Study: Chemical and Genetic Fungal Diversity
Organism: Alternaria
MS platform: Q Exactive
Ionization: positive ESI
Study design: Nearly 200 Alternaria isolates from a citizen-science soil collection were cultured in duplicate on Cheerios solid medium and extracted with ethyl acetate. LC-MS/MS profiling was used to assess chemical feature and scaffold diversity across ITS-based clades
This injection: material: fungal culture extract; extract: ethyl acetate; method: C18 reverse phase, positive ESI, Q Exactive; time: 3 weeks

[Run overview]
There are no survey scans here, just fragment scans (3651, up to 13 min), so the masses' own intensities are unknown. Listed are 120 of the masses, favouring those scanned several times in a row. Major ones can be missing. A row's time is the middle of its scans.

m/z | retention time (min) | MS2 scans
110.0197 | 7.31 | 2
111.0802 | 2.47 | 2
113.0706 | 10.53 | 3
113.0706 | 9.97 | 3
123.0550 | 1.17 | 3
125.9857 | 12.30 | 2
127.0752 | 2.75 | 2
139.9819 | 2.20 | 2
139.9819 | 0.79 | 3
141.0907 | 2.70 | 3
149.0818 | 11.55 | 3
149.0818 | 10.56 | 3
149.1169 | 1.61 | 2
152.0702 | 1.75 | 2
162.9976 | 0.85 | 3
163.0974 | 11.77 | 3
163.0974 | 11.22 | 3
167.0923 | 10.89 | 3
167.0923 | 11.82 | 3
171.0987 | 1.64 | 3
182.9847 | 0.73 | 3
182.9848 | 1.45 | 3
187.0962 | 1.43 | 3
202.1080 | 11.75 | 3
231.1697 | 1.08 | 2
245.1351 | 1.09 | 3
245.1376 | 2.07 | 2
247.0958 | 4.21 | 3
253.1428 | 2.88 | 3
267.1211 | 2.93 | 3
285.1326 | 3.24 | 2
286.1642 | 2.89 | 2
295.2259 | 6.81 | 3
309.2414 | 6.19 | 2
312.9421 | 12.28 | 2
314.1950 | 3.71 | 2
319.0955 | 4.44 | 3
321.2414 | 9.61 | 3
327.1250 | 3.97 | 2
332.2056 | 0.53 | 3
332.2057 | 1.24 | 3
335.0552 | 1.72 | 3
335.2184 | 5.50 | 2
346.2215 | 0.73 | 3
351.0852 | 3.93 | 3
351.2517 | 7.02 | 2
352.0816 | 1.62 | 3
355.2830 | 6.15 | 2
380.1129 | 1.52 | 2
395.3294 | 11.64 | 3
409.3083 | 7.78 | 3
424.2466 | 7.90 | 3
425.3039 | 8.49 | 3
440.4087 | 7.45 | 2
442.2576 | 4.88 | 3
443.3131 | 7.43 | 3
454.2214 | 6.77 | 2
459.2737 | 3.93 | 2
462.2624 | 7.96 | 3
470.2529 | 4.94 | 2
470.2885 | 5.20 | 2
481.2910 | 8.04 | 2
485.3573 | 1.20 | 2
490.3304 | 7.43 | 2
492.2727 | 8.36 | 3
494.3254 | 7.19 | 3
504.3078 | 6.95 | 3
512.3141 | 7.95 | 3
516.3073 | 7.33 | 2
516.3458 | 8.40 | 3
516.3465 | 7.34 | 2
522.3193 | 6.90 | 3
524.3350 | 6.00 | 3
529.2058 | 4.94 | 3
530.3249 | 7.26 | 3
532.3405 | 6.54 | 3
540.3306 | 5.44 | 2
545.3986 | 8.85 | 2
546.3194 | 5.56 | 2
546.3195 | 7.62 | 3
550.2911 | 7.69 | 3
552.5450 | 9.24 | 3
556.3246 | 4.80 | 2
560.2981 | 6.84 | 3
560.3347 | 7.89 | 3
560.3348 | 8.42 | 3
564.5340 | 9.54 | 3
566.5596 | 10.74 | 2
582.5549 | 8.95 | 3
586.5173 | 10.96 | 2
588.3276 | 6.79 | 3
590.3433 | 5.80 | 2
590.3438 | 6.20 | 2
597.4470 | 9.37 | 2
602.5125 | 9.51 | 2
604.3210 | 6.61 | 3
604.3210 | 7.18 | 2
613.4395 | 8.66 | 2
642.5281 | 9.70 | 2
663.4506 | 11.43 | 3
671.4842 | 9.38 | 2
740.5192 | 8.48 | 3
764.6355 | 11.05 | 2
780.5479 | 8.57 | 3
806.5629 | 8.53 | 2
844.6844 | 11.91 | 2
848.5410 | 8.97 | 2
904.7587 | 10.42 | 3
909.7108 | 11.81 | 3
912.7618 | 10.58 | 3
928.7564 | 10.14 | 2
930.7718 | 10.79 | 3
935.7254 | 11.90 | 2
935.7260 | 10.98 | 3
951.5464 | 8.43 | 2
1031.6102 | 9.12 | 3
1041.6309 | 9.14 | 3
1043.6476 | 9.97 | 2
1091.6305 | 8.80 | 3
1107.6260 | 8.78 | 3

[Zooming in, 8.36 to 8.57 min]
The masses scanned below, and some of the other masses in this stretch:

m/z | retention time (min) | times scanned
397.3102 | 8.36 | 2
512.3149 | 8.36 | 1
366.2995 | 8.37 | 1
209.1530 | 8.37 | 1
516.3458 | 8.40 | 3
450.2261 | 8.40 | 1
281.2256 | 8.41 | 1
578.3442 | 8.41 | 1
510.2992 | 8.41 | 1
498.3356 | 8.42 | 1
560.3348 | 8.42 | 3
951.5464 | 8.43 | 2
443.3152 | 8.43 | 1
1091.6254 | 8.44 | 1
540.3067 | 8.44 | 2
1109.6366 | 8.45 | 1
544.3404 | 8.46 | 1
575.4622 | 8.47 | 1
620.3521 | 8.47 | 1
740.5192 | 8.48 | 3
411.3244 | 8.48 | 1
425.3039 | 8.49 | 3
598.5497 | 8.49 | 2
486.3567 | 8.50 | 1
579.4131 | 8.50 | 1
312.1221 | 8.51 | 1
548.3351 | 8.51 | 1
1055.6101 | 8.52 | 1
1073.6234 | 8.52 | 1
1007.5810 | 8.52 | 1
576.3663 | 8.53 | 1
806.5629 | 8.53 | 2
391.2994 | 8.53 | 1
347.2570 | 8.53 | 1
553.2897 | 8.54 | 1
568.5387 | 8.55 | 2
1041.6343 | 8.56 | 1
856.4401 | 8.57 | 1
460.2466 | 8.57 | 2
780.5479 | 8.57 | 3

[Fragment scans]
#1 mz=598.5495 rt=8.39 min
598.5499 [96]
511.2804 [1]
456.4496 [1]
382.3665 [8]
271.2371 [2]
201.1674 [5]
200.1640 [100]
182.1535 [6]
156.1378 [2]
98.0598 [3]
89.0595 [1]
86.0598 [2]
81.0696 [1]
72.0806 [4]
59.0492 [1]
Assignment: Best ion formula, uncertain: C35H72N3O4+. Confidence 0.50.
Annotated peaks:
182.1535 C11H20NO+
200.1640 C11H22NO2+
382.3665 C24H48NO2+
598.5499 precursor

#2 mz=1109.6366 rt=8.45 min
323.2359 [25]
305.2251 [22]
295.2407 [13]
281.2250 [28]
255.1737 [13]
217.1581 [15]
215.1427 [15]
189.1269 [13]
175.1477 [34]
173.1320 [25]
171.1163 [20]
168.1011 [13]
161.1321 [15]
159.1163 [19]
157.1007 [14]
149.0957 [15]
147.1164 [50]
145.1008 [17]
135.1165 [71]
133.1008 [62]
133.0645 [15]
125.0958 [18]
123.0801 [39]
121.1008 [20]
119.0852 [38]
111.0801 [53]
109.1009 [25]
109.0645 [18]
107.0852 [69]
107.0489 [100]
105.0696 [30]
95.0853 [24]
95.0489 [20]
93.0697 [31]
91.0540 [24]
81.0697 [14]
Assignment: Fragments with one fitting formula: 173.1320 C13H17+, 171.1163 C13H15+, 161.1321 C12H17+, 159.1163 C12H15+, 157.1007 C12H13+, 149.0957 C10H13O+, 145.1008 C11H13+, 135.1165 C10H15+, 125.0958 C8H13O+, 123.0801 C8H11O+, 119.0852 C9H11+, 111.0801 C7H11O+, 109.1009 C8H13+, 109.0645 C7H9O+, 107.0852 C8H11+, 107.0489 C7H7O+, 105.0696 C8H9+, 95.0853 C7H11+, 95.0489 C6H7O+, 93.0697 C7H9+, 91.0540 C7H7+, 81.0697 C6H9+. Commonly read as 91.0540 (benzyl or tropylium), though other structures fit. Formula: undetermined. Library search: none.

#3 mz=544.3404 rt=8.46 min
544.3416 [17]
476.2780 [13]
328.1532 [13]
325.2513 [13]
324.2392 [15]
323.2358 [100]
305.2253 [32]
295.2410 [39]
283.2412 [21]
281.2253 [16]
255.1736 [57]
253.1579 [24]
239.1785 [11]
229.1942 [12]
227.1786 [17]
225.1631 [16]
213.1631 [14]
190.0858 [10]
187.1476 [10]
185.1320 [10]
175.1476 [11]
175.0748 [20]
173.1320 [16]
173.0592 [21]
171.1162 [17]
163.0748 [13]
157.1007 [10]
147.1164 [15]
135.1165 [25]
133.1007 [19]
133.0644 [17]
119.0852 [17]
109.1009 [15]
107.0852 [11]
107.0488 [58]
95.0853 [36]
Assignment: Mass differences fit C5H8 to 476.2780. Ranked ion formulas (unconfirmed): C35H46NO4+ 0.75. Assuming C35H46NO4+: assigned ions: 476.2780 C30H38NO4+, 328.1532 C19H22NO4+, 325.2513 C23H33O+, 323.2358 C23H31O+, 305.2253 C23H29+, 295.2410 C22H31+, 283.2412 C21H31+, 281.2253 C21H29+, 255.1736 C18H23O+, 253.1579 C18H21O+, 239.1785 C18H23+, 229.1942 C17H25+, 227.1786 C17H23+, 225.1631 C17H21+, 213.1631 C16H21+, 190.0858 C11H12NO2+, 187.1476 C14H19+, 185.1320 C14H17+, 175.1476 C13H19+, 175.0748 C11H11O2+, 173.1320 C13H17+, 173.0592 C11H9O2+, 171.1162 C13H15+, 163.0748 C10H11O2+, 157.1007 C12H13+, 135.1165 C10H15+, 133.0644 C9H9O+, 119.0852 C9H11+, 109.1009 C8H13+, 107.0852 C8H11+, 107.0488 C7H7O+, 95.0853 C7H11+. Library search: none.

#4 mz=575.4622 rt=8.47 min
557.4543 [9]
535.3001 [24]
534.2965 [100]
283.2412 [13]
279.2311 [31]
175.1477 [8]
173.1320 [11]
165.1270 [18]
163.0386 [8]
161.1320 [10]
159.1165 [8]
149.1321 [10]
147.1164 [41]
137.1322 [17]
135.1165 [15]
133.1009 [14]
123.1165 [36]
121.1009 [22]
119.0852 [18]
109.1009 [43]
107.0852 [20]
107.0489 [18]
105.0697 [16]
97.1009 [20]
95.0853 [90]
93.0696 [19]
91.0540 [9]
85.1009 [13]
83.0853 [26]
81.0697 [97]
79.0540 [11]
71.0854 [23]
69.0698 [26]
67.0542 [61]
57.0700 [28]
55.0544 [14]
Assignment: Best ion formula, uncertain: C36H63O5+. Confidence 0.86. Likely class: Glycerolipids.
Annotated peaks:
55.0544 C4H7+
57.0700 C4H9+
67.0542 C5H7+
69.0698 C5H9+
71.0854 C5H11+
79.0540 C6H7+
81.0697 C6H9+
83.0853 C6H11+
85.1009 C6H13+
91.0540 C7H7+
93.0696 C7H9+
95.0853 C7H11+
97.1009 C7H13+
105.0697 C8H9+
107.0489 C7H7O+
107.0852 C8H11+
109.1009 C8H13+
119.0852 C9H11+
123.1165 C9H15+
135.1165 C10H15+
137.1322 C10H17+
149.1321 C11H17+
159.1165 C12H15+
161.1320 C12H17+
163.0386 C9H7O3+
165.1270 C11H17O+
173.1320 C13H17+
175.1477 C13H19+
279.2311 C18H31O2+
283.2412 C21H31+
557.4543 C36H61O4+ (loss of H2O)

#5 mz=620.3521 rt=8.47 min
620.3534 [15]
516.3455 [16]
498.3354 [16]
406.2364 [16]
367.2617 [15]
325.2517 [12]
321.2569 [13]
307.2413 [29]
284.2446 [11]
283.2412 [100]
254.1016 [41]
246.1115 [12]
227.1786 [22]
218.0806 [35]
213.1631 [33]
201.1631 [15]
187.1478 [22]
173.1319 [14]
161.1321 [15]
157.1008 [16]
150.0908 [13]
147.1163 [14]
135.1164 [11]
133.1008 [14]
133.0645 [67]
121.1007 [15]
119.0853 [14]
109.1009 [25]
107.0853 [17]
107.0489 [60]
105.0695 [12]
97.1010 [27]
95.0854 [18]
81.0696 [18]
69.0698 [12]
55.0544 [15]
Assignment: Fragments with one fitting formula: 173.1319 C13H17+, 161.1321 C12H17+, 157.1008 C12H13+, 150.0908 C9H12NO+, 135.1164 C10H15+, 119.0853 C9H11+, 109.1009 C8H13+, 107.0853 C8H11+, 107.0489 C7H7O+, 105.0695 C8H9+, 97.1010 C7H13+, 95.0854 C7H11+, 81.0696 C6H9+, 69.0698 C5H9+, 55.0544 C4H7+. Ranked ion formulas (unconfirmed): C32H50N3O9+ 0.48. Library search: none.

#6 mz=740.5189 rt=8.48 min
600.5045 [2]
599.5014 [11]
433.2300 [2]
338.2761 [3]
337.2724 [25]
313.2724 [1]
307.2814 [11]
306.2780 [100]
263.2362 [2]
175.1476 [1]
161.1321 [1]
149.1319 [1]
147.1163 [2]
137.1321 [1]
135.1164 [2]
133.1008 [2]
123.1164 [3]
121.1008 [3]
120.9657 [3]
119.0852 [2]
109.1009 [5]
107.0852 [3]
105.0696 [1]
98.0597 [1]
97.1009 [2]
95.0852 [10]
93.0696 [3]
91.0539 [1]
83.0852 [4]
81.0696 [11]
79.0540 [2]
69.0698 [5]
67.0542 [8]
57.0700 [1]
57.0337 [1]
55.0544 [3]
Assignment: Ion C41H75NO8P+, likely [M+H]+ of C41H74NO8P; structure open. Confidence 0.99. Likely class: Glycerophospholipids.
Annotated peaks:
67.0542 C5H7+
69.0698 C5H9+
81.0696 C6H9+
95.0852 C7H11+
109.1009 C8H13+
306.2780 C20H36NO+
337.2724 C21H37O3+
599.5014 C39H67O4+ (loss of C2H8NO4P)

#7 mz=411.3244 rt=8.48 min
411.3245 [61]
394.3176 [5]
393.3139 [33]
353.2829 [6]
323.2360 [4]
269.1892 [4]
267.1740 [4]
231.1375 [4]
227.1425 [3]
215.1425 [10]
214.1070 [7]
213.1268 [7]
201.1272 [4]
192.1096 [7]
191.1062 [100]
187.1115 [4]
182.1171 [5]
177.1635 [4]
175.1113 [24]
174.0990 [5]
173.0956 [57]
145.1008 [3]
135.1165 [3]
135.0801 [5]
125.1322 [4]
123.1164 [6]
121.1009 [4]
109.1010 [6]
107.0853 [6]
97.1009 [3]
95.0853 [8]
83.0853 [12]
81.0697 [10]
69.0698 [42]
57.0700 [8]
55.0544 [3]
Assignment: [M+H]+ of C28H42O2; a weak lead is CC(C)C(C)C=CC(C)C1CCC2C3=C(CCC21C)C1(C)CCC(O)CC1=CC3=O or something close to it. Confidence 0.50.
Annotated peaks:
57.0700 C4H9+
69.0698 C5H9+
81.0697 C6H9+
83.0853 C6H11+
95.0853 C7H11+
107.0853 C8H11+
109.1010 C8H13+
123.1164 C9H15+
135.0801 C9H11O+
173.0956 C12H13O+
175.1113 C12H15O+
187.1115 C13H15O+
191.1062 C12H15O2+
213.1268 C15H17O+ (loss of C13H26O)
215.1425 C15H19O+ (loss of C13H24O)
353.2829 C25H37O+ (loss of C3H6O)
393.3139 C28H41O+ (loss of H2O)
411.3245 precursor
Possible structures (probability):
CC(C)C(C)C=CC(C)C1CCC2C3=C(CCC21C)C1(C)CCC(O)CC1=CC3=O as [M+H]+: 36%
Ergosterol peroxide, CC(C)C(C)C=CC(C)C1CCC2C1(C)CCC1C23C=CC2(CC(O)CCC12C)OO3 as [M+H-H2O]+: 5%
not listed: 59%

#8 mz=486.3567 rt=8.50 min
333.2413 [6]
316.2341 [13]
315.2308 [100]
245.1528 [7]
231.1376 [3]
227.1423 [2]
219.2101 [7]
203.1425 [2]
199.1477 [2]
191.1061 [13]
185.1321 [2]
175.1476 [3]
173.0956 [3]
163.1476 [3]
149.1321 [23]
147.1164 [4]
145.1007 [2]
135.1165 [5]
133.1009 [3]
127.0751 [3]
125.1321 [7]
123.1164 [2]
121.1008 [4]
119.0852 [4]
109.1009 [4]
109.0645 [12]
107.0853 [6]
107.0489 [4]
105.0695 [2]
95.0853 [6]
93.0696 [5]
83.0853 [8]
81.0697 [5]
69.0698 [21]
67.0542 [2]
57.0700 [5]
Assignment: Best ion formula, uncertain: C30H48NO4+. This ion alone may not settle the call. Confidence 0.70.
Annotated peaks:
57.0700 C4H9+
69.0698 C5H9+
81.0697 C6H9+
83.0853 C6H11+
93.0696 C7H9+
95.0853 C7H11+
107.0853 C8H11+
109.0645 C7H9O+
125.1321 C9H17+
135.1165 C10H15+
149.1321 C11H17+
191.1061 C12H15O2+
219.2101 C16H27+
245.1528 C16H21O2+
315.2308 C21H31O2+ (loss of C9H17NO2)
333.2413 C21H33O3+ (loss of C9H15NO)

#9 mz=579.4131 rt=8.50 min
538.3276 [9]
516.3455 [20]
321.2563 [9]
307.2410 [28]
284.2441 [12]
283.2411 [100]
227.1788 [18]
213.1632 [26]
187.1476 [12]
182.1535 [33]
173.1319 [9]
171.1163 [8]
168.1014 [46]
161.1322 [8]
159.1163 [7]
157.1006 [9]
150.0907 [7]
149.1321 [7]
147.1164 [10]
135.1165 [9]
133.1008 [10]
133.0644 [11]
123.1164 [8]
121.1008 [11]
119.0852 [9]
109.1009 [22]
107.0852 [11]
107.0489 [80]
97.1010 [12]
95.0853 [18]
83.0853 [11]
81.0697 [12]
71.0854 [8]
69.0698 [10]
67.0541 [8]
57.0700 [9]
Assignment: Fragments with one fitting formula: 173.1319 C13H17+, 171.1163 C13H15+, 161.1322 C12H17+, 159.1163 C12H15+, 157.1006 C12H13+, 150.0907 C9H12NO+, 149.1321 C11H17+, 135.1165 C10H15+, 123.1164 C9H15+, 119.0852 C9H11+, 109.1009 C8H13+, 107.0852 C8H11+, 107.0489 C7H7O+, 97.1010 C7H13+, 95.0853 C7H11+, 83.0853 C6H11+, 81.0697 C6H9+, 71.0854 C5H11+, 69.0698 C5H9+, 67.0541 C5H7+, 57.0700 C4H9+. Ranked ion formulas (unconfirmed): C36H55N2O4+ 0.41. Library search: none.

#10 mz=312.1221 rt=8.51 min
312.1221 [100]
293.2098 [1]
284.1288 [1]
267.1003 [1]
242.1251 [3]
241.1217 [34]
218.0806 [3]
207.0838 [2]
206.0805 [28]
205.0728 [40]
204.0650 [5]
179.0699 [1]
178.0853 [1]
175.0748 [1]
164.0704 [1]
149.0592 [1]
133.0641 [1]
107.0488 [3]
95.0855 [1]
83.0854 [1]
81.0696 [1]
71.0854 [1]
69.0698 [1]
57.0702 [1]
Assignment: Composition C18H18NO4+; not identified further. Confidence 0.99.
Annotated peaks:
107.0488 C7H7O+
204.0650 C11H10NO3+ (loss of C7H8O)
205.0728 C11H11NO3+•
206.0805 C11H12NO3+ (loss of C7H6O)
218.0806 C12H12NO3+ (loss of C6H6O)
241.1217 C16H17O2+ (loss of C2HNO2)
312.1221 precursor

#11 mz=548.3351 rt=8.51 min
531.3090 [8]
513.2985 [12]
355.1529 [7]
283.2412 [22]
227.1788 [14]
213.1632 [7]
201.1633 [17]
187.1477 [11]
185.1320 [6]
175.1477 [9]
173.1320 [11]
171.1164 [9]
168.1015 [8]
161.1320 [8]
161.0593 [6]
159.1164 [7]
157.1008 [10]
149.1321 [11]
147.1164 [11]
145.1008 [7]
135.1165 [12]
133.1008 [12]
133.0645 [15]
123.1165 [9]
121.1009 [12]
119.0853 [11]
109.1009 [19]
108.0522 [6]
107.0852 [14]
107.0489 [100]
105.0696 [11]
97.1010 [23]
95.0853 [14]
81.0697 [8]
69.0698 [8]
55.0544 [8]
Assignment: Best ion formula, uncertain: C34H46NO5+. This ion alone may not settle the call. Confidence 0.78.
Annotated peaks:
55.0544 C4H7+
69.0698 C5H9+
81.0697 C6H9+
95.0853 C7H11+
97.1010 C7H13+
105.0696 C8H9+
107.0489 C7H7O+
107.0852 C8H11+
109.1009 C8H13+
119.0853 C9H11+
123.1165 C9H15+
133.0645 C9H9O+
135.1165 C10H15+
145.1008 C11H13+
149.1321 C11H17+
157.1008 C12H13+
159.1164 C12H15+
161.0593 C10H9O2+
161.1320 C12H17+
168.1015 C9H14NO2+
171.1164 C13H15+
173.1320 C13H17+
175.1477 C13H19+
185.1320 C14H17+
187.1477 C14H19+
201.1633 C15H21+
213.1632 C16H21+
227.1788 C17H23+
283.2412 C21H31+
355.1529 C21H23O5+ (loss of C13H23N)
513.2985 C34H41O4+ (loss of H2O + NH3)
531.3090 C34H43O5+ (loss of NH3)

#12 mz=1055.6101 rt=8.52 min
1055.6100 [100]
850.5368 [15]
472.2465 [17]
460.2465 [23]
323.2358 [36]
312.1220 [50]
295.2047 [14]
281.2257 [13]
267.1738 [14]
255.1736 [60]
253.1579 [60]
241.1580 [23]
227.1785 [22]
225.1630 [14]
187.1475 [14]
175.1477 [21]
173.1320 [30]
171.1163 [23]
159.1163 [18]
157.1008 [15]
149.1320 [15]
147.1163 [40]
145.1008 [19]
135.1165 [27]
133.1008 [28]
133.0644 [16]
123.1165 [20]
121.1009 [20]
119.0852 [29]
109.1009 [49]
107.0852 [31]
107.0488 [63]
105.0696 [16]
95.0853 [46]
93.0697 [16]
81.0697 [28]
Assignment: Ion C68H83N2O8+, likely [2M+H]+ of C34H41NO4; structure open. This ion alone may not settle the call. Confidence 0.80.
Annotated peaks:
81.0697 C6H9+
93.0697 C7H9+
95.0853 C7H11+
105.0696 C8H9+
107.0488 C7H7O+
107.0852 C8H11+
109.1009 C8H13+
119.0852 C9H11+
123.1165 C9H15+
133.0644 C9H9O+
135.1165 C10H15+
145.1008 C11H13+
149.1320 C11H17+
157.1008 C12H13+
159.1163 C12H15+
171.1163 C13H15+
173.1320 C13H17+
175.1477 C13H19+
187.1475 C14H19+
225.1630 C17H21+
227.1785 C17H23+
241.1580 C17H21O+
253.1579 C18H21O+
255.1736 C18H23O+
267.1738 C19H23O+
281.2257 C21H29+
295.2047 C21H27O+
312.1220 C18H18NO4+
323.2358 C23H31O+
460.2465 C29H34NO4+
472.2465 C30H34NO4+
850.5368 C57H72NO5+
1055.6100 precursor

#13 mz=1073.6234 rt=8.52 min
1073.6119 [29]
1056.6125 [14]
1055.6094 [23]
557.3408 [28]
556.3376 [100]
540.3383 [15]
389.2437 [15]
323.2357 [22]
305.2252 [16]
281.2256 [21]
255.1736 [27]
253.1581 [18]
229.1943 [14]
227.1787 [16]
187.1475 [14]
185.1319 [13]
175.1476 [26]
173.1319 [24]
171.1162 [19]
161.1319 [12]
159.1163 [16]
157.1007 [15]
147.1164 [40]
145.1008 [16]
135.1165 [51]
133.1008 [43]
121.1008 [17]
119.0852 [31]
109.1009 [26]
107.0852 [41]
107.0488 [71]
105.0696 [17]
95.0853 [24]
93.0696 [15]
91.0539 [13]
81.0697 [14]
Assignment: Fragments with one fitting formula: 173.1319 C13H17+, 171.1162 C13H15+, 161.1319 C12H17+, 159.1163 C12H15+, 157.1007 C12H13+, 145.1008 C11H13+, 135.1165 C10H15+, 119.0852 C9H11+, 109.1009 C8H13+, 107.0852 C8H11+, 107.0488 C7H7O+, 105.0696 C8H9+, 95.0853 C7H11+, 93.0696 C7H9+, 91.0539 C7H7+, 81.0697 C6H9+. Formula: undetermined. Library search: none.

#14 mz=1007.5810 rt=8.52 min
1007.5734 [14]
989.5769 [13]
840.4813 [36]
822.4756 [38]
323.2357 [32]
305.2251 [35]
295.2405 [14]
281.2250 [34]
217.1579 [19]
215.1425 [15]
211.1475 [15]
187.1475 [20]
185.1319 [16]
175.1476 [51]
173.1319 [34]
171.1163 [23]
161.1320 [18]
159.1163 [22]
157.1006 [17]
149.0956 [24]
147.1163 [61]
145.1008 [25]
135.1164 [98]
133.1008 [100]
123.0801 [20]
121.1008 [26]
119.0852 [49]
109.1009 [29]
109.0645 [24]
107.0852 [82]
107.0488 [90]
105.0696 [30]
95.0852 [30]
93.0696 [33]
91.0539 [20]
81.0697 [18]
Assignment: Fragments with one fitting formula: 173.1319 C13H17+, 171.1163 C13H15+, 161.1320 C12H17+, 159.1163 C12H15+, 157.1006 C12H13+, 149.0956 C10H13O+, 145.1008 C11H13+, 135.1164 C10H15+, 123.0801 C8H11O+, 119.0852 C9H11+, 109.1009 C8H13+, 109.0645 C7H9O+, 107.0852 C8H11+, 107.0488 C7H7O+, 105.0696 C8H9+, 95.0852 C7H11+, 93.0696 C7H9+, 91.0539 C7H7+, 81.0697 C6H9+. Commonly read as 91.0539 (benzyl or tropylium), though other structures fit. Formula: undetermined. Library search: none.

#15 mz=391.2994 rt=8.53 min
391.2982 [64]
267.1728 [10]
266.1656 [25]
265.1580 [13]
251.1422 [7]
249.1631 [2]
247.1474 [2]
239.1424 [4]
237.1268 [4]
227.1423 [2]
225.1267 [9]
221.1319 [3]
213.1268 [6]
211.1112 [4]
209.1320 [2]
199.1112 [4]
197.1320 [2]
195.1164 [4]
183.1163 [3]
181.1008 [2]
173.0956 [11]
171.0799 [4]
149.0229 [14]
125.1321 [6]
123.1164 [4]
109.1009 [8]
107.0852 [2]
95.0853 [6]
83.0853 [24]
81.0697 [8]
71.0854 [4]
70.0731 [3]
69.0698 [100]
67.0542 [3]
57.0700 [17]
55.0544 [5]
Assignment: Ranked ion formulas (unconfirmed): C28H39O+ 0.81. Assuming C28H39O+: fragments: 267.1728 C19H23O+, 265.1580 C19H21O+, 251.1422 C18H19O+, 225.1267 C16H17O+, 213.1268 C15H17O+, 173.0956 C12H13O+, 125.1321 C9H17+, 109.1009 C8H13+, 95.0853 C7H11+, 83.0853 C6H11+, 81.0697 C6H9+, 71.0854 C5H11+, 69.0698 C5H9+, 57.0700 C4H9+, 55.0544 C4H7+. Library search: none.

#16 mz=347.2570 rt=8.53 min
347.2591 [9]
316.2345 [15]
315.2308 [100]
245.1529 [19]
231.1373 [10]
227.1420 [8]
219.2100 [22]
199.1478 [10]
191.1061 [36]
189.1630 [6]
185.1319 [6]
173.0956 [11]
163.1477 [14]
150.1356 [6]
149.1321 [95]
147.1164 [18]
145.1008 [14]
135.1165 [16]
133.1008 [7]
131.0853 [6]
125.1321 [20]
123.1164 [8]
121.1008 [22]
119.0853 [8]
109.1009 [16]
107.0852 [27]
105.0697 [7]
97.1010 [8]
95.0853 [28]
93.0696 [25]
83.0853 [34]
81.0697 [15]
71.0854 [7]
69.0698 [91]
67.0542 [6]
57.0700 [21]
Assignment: Ion C22H35O3+, likely [M+H]+ of C22H34O3; structure open. Confidence 0.82.
Annotated peaks:
57.0700 C4H9+
67.0542 C5H7+
69.0698 C5H9+
71.0854 C5H11+
81.0697 C6H9+
83.0853 C6H11+
93.0696 C7H9+
95.0853 C7H11+
97.1010 C7H13+
105.0697 C8H9+
107.0852 C8H11+
109.1009 C8H13+
119.0853 C9H11+
123.1164 C9H15+
125.1321 C9H17+
131.0853 C10H11+
135.1165 C10H15+
145.1008 C11H13+
149.1321 C11H17+ (loss of C11H18O3)
163.1477 C12H19+ (loss of C10H16O3)
173.0956 C12H13O+ (loss of C10H22O2)
185.1319 C14H17+ (loss of C8H18O3)
189.1630 C14H21+ (loss of C8H14O3)
191.1061 C12H15O2+ (loss of C10H20O)
199.1478 C15H19+ (loss of C7H16O3)
219.2100 C16H27+ (loss of C6H8O3)
231.1373 C15H19O2+ (loss of C7H16O)
245.1529 C16H21O2+ (loss of C6H14O)
315.2308 C21H31O2+ (loss of CH4O)
347.2591 precursor
Possible structures for C22H34O3 [M+H]+ (probability):
Volemolide, COC12CCC3(C)C(CCC3C(C)C=CC(C)C(C)C)C1=CC(=O)O2: 43%
COC(=O)C1=CC(=O)CCC2(C)C1CCC2C(C)C=CC(C)C(C)C: 6%
Demethylincisterol A5, CC(=CC(C)C1CCC2C3=CC(=O)OC3(O)CCC21C)C(C)C(C)C: 4%
not listed: 47%

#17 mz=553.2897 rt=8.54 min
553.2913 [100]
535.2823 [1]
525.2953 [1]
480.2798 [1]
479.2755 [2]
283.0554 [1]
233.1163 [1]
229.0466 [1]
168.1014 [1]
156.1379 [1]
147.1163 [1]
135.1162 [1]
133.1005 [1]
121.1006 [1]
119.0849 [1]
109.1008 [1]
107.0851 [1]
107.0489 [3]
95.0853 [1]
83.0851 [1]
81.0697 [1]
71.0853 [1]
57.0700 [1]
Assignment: Mass differences fit CO to 525.2953. Fragments with one fitting formula: 156.1379 C9H18NO+, 135.1162 C10H15+, 119.0849 C9H11+, 109.1008 C8H13+, 107.0851 C8H11+, 107.0489 C7H7O+, 95.0853 C7H11+, 83.0851 C6H11+, 81.0697 C6H9+, 71.0853 C5H11+, 57.0700 C4H9+. Formula: undetermined. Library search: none.

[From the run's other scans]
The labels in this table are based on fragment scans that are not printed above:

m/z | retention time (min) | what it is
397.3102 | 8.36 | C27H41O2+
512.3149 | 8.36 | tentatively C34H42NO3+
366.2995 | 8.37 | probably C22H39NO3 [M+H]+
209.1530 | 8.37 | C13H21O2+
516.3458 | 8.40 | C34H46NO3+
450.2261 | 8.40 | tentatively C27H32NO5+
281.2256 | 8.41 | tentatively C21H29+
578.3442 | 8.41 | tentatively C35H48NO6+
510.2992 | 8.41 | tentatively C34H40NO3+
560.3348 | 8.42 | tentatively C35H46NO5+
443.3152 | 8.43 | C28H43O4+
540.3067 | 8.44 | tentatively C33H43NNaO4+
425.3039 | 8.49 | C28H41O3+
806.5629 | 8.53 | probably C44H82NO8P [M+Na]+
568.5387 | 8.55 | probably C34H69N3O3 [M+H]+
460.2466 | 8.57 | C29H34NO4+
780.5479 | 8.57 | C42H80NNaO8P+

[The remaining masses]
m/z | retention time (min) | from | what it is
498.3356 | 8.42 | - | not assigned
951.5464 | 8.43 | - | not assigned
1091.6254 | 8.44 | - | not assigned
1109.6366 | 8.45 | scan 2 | not assigned
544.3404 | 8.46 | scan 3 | not assigned
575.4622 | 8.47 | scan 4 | tentatively C36H63O5+
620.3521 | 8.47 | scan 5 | not assigned
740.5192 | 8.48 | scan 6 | probably C41H74NO8P [M+H]+
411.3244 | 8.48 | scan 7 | tentatively CC(C)C(C)C=CC(C)C1CCC2C3=C(CCC21C)C1(C)CCC(O)CC1=CC3=O or an isomer, C28H42O2 [M+H]+
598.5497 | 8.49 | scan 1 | tentatively C35H72N3O4+
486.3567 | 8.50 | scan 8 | tentatively C30H48NO4+
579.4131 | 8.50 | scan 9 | not assigned
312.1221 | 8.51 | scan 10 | C18H18NO4+
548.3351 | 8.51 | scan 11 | tentatively C34H46NO5+
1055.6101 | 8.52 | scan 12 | probably C34H41NO4 [2M+H]+
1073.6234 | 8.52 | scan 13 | not assigned
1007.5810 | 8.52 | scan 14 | not assigned
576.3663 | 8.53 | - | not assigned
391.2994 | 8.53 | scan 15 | not assigned
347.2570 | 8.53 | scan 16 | probably C22H34O3 [M+H]+
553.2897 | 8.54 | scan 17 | not assigned
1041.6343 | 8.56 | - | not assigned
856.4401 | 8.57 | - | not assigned